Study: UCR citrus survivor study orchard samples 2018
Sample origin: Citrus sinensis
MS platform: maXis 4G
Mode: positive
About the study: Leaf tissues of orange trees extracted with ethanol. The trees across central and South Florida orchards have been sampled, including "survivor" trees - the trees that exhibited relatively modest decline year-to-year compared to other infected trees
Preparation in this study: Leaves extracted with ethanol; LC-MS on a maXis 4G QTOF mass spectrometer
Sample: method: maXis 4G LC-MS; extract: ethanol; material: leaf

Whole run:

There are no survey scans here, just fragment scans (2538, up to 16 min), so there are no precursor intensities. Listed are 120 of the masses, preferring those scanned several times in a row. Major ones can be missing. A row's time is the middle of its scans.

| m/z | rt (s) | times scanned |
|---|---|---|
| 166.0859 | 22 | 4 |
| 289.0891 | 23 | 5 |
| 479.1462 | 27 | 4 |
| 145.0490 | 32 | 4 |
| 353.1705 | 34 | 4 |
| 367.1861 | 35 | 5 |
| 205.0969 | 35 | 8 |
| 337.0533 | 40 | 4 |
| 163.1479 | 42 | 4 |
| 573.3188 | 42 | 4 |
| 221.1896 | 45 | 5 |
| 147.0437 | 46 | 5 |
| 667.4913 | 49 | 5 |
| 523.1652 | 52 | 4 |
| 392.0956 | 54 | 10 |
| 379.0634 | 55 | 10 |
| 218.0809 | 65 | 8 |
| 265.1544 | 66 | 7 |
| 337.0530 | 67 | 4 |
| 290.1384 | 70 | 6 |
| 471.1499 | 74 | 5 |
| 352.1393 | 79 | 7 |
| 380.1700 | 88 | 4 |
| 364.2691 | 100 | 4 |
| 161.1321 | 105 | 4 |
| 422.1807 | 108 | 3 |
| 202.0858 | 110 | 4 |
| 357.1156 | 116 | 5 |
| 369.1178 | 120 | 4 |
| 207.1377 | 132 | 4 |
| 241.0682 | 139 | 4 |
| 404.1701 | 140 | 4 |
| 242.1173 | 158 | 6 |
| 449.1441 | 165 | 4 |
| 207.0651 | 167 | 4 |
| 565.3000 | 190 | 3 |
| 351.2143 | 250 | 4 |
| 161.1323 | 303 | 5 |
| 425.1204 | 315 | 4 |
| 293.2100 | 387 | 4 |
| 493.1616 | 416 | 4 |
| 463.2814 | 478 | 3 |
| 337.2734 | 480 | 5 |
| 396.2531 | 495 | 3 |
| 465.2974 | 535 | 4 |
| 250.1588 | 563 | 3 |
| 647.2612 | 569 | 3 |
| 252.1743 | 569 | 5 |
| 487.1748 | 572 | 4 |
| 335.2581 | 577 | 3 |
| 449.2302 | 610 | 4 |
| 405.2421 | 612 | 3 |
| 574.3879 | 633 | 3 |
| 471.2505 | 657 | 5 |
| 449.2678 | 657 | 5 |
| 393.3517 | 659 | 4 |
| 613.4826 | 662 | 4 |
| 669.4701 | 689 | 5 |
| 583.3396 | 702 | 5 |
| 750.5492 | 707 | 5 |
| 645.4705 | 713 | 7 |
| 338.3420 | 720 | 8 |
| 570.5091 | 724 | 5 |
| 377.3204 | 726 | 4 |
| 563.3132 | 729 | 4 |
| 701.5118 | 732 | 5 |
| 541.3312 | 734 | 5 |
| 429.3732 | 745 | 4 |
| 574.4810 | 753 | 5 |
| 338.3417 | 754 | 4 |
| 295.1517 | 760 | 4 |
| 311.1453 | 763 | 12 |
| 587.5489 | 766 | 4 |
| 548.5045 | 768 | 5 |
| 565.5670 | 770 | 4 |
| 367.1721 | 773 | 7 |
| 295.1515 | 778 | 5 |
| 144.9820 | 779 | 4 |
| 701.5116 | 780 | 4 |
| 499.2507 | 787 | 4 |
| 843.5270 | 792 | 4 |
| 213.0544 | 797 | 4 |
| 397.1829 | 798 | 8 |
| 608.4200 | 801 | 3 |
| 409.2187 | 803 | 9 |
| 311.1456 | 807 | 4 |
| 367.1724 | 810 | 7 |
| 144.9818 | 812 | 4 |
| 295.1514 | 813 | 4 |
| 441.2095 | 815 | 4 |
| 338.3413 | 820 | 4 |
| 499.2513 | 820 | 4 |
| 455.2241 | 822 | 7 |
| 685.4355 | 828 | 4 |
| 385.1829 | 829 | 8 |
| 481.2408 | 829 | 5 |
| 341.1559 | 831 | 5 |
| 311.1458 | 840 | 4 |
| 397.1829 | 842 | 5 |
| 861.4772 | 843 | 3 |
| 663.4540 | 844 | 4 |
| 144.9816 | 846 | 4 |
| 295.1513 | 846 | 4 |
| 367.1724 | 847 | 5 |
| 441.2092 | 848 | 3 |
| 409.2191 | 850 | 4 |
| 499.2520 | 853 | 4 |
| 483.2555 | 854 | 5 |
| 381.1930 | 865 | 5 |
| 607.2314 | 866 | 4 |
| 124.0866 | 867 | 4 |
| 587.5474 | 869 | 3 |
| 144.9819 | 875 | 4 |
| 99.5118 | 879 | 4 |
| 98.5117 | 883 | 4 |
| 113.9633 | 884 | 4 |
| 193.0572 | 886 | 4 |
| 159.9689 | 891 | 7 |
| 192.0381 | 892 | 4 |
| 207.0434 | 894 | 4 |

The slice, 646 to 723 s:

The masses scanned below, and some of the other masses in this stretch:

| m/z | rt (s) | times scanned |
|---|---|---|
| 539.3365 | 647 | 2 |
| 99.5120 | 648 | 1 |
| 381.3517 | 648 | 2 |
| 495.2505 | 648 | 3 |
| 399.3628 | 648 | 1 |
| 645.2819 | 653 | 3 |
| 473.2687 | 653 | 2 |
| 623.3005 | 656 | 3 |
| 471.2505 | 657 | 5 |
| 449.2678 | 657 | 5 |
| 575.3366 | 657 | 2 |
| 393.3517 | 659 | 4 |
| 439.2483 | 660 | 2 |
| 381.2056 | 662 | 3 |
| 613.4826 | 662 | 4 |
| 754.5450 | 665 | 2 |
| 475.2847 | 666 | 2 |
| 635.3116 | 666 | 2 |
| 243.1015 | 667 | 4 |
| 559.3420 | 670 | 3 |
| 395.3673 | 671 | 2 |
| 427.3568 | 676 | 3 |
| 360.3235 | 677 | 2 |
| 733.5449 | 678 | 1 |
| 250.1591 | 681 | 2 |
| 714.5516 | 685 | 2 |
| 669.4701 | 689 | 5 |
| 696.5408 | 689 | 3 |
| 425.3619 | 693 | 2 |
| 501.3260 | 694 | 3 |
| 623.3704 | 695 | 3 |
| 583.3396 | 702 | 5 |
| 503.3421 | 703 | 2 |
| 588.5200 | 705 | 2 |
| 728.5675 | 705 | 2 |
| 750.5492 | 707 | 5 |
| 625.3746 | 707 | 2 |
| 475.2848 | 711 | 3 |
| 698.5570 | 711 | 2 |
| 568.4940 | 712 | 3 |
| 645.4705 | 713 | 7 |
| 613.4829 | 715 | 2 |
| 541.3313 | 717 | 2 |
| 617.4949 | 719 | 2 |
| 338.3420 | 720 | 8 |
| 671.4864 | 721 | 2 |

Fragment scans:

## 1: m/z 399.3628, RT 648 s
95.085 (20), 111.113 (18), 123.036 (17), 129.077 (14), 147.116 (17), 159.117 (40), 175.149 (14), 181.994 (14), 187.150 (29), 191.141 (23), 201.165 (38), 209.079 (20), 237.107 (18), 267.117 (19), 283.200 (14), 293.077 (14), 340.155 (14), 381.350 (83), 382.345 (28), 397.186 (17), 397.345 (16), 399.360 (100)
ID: The ion is C28H47O+. This scan alone may not settle the call. Some main peaks are unassigned, so the spectrum may be mixed.

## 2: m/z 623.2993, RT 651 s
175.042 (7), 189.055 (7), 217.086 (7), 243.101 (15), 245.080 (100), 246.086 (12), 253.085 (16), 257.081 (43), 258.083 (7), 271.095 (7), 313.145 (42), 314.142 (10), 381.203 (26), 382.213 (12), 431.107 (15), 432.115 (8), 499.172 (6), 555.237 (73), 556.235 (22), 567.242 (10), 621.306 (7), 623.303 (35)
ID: C39H43O7+; most likely C39H42O7 as [M+H]+. No structure assigned. (p = 0.94).
Fragment ions:
623.303 = precursor
555.237 = C34H35O7+ (loss of C5H8)
499.172 = C30H27O7+
382.213 = C24H30O4+•
381.203 = C24H29O4+
271.095 = C16H15O4+
257.081 = C15H13O4+
253.085 = C16H13O3+
245.080 = C14H13O4+
243.101 = C15H15O3+
189.055 = C11H9O3+

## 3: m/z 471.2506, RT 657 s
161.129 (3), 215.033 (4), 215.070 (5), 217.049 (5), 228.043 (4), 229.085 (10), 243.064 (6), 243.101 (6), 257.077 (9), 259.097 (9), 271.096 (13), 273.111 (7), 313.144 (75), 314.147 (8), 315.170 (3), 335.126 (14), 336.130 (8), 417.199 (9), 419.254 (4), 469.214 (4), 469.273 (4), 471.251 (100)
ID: Tentative composition C29H36NaO4+. Another ion of the same compound would help confirm this.

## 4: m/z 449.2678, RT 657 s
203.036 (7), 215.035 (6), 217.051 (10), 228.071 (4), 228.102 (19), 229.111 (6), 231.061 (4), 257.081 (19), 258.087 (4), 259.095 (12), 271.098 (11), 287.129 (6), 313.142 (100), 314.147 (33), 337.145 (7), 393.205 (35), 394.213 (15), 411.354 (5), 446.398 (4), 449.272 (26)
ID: Tentative composition C29H37O4+. This scan alone may not settle the call. (p = 0.81).
Fragment ions:
449.272 = precursor
394.213 = C25H30O4+•
393.205 = C25H29O4+ (loss of C4H8)
313.142 = C19H21O4+
259.095 = C15H15O4+
257.081 = C15H13O4+

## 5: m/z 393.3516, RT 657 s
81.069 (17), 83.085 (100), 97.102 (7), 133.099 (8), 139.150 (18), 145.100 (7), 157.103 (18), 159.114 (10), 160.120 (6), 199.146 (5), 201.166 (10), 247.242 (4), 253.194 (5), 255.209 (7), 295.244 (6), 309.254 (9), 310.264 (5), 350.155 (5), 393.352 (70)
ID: Tentative composition C29H45+. Another ion of the same compound would help confirm this. (p = 0.62).
Fragment ions:
393.352 = precursor
253.194 = C19H25+
199.146 = C15H19+
145.100 = C11H13+
97.102 = C7H13+
83.085 = C6H11+
81.069 = C6H9+

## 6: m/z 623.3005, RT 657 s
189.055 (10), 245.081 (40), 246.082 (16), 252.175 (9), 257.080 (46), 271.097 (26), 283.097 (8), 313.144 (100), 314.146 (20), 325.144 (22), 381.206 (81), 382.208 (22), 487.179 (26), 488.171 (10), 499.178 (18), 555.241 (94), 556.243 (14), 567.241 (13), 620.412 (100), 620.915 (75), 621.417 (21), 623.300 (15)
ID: Tentative composition C39H43O7+. This scan alone may not settle the call.

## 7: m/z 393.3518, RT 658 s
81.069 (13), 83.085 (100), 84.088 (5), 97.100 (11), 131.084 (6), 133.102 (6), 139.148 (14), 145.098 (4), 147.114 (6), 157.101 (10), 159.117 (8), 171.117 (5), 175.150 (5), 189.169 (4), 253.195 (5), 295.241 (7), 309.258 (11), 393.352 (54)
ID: Candidate ion formulas, none certain: C29H45+ 0.59. Assuming C29H45+: peaks explained: 295.241 C22H31+, 159.117 C12H15+, 157.101 C12H13+, 139.148 C10H19+, 133.102 C10H13+, 131.084 C10H11+, 97.100 C7H13+, 83.085 C6H11+, 81.069 C6H9+.

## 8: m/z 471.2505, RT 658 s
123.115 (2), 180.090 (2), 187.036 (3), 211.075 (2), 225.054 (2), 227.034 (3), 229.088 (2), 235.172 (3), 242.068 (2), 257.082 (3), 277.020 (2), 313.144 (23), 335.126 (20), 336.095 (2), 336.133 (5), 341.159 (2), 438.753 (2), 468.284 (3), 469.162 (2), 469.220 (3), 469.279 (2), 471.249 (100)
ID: Tentative composition C29H36NaO4+. Another ion of the same compound would help confirm this.

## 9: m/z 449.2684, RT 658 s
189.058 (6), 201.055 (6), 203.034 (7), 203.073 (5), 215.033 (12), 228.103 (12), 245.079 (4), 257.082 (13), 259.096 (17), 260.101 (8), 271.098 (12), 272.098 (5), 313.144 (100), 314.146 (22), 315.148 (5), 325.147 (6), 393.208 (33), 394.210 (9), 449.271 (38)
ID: Tentative composition C29H37O4+. This scan alone may not settle the call.

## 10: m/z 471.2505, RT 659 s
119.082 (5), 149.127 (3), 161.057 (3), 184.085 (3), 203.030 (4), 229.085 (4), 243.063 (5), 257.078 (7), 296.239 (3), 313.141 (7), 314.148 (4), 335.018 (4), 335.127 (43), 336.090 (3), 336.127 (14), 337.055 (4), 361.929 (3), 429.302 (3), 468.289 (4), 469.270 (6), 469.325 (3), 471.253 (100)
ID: Small ions: 149.127 C6H17N2O2+.

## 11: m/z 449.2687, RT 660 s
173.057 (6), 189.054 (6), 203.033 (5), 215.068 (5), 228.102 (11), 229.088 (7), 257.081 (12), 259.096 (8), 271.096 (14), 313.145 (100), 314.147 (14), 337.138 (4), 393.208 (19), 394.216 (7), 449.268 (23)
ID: Tentative composition C29H37O4+. This scan alone may not settle the call.

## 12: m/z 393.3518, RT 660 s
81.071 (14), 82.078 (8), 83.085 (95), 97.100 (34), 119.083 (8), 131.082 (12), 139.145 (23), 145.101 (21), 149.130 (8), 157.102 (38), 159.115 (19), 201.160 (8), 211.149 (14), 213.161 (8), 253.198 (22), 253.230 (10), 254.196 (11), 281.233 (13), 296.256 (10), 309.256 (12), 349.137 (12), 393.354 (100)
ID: Small ions: 145.101 C11H13+, 97.100 C7H13+, 83.085 C6H11+.

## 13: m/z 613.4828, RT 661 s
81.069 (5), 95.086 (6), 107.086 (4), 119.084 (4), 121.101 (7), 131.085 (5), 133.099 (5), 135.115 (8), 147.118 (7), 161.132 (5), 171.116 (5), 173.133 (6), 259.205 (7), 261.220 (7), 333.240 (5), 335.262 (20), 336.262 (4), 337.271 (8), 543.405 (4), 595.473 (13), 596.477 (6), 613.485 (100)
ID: Small ions: 171.116 C13H15+, 161.132 C12H17+, 131.085 C10H11+, 81.069 C6H9+.

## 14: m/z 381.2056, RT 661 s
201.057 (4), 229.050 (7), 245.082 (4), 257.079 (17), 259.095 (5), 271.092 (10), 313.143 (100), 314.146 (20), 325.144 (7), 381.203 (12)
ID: C24H29O4+; most likely C24H28O4 as [M+H]+. No structure assigned. This scan alone may not settle the call. (p = 0.71).
Fragment ions:
381.203 = precursor
313.143 = C19H21O4+ (loss of C5H8)
259.095 = C15H15O4+
257.079 = C15H13O4+
229.050 = C13H9O4+

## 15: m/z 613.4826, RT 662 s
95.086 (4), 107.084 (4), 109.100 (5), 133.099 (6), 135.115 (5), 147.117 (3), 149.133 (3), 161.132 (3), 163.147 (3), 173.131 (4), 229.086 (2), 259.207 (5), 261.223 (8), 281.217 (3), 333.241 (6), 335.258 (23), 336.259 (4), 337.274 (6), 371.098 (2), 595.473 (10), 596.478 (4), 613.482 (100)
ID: C39H65O5+; most likely C39H64O5 as [M+H]+. No structure assigned. (p = 0.90). Likely class: Glycerolipids. This scan alone may not settle the call.
Fragment ions:
613.482 = precursor
335.258 = C21H35O3+
333.241 = C21H33O3+
173.131 = C13H17+
163.147 = C12H19+
161.132 = C12H17+
147.117 = C11H15+
109.100 = C8H13+
107.084 = C8H11+
95.086 = C7H11+

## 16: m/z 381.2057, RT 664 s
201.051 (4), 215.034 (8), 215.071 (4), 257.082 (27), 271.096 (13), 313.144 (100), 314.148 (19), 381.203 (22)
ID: Tentative composition C24H29O4+. This scan alone may not settle the call.

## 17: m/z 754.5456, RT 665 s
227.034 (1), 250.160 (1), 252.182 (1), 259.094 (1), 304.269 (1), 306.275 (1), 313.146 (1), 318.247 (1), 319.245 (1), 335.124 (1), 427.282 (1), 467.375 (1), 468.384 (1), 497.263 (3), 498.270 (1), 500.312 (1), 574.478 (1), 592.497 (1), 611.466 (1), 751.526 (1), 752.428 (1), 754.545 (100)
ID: Tentative composition C40H77NNaO10+. This scan alone may not settle the call.

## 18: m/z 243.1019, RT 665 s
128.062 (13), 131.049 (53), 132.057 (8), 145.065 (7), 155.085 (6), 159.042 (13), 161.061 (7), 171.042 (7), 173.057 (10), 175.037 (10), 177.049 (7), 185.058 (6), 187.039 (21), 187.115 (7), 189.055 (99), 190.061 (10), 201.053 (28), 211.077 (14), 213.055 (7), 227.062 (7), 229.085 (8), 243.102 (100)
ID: Mass differences fit C4H8 to 187.039. Small ions: 155.085 C12H11+.

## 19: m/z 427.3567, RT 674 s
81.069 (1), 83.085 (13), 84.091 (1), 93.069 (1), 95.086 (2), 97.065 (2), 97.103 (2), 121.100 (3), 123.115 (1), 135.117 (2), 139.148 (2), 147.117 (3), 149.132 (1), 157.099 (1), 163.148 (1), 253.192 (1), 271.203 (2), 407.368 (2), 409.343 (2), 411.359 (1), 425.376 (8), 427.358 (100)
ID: The ion is C29H47O2+. (p = 0.99).
Fragment ions:
427.358 = precursor
409.343 = C29H45O+ (loss of H2O)
163.148 = C12H19+
149.132 = C11H17+
147.117 = C11H15+
139.148 = C10H19+
135.117 = C10H15+
121.100 = C9H13+
97.065 = C6H9O+
95.086 = C7H11+
93.069 = C7H9+
83.085 = C6H11+
81.069 = C6H9+

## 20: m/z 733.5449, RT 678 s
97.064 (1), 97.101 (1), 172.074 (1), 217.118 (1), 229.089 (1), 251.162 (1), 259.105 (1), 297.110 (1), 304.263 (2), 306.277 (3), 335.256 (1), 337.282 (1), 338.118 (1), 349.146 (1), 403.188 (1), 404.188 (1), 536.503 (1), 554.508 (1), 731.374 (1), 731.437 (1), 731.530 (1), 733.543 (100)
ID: Small ions: 97.101 C7H13+, 97.064 C6H9O+.

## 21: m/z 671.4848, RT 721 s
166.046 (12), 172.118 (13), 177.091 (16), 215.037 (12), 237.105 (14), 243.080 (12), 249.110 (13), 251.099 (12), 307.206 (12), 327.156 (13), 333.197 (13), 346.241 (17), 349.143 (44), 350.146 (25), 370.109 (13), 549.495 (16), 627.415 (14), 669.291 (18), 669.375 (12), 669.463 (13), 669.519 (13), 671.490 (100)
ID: Small ions: 172.118 C6H14N5O+.

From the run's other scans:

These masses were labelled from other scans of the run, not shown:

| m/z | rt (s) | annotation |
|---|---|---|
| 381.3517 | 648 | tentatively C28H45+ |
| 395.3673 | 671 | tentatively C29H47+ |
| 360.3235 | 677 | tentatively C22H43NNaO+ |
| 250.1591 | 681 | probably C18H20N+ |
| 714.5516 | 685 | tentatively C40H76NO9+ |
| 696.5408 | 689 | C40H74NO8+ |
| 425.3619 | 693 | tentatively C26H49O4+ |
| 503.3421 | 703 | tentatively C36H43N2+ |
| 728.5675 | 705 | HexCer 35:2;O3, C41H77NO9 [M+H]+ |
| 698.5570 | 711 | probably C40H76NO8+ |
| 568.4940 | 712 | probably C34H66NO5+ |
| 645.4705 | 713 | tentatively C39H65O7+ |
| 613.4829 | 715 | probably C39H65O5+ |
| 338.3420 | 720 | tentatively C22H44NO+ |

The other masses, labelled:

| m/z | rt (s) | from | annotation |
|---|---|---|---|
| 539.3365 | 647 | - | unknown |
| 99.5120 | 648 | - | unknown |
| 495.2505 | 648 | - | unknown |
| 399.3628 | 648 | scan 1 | probably C28H47O+ (the spectrum may be mixed) |
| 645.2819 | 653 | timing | probably [M+Na]+ of the molecule that gives 623.3005 (C39H42O7) |
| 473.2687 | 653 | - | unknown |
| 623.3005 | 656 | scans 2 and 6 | probably C39H42O7 [M+H]+ |
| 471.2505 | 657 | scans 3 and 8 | tentatively C29H36NaO4+ |
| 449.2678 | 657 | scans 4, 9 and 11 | tentatively C29H37O4+ |
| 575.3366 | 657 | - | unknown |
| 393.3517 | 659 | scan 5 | tentatively C29H45+ |
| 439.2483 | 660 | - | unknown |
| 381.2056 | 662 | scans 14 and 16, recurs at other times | probably C24H28O4 [M+H]+ (perhaps background, or a peak's tail) |
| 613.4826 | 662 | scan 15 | probably C39H64O5 [M+H]+ |
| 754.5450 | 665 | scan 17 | tentatively C40H77NNaO10+ |
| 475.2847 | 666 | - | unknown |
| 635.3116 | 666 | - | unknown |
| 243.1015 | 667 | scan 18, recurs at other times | unknown (perhaps background, or a peak's tail) |
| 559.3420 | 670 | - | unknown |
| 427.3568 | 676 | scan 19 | C29H47O2+ |
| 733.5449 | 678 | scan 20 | unknown |
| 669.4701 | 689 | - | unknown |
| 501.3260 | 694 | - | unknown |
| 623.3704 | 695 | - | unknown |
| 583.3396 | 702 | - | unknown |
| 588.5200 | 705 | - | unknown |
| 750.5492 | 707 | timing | probably [M+Na]+ of the molecule that gives 728.5675 (HexCer 35:2;O3) |
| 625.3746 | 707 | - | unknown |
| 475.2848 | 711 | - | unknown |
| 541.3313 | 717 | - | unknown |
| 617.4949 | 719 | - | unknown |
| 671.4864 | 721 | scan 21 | unknown |

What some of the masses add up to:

- At 656 s, 2 masses probably come from one molecule, C39H42O7: 623.3005 [M+H]+ and 645.2819 [M+Na]+.
- At 705 s, 2 masses probably come from one molecule, HexCer 35:2;O3 (C41H77NO9): 728.5675 [M+H]+ and 750.5492 [M+Na]+.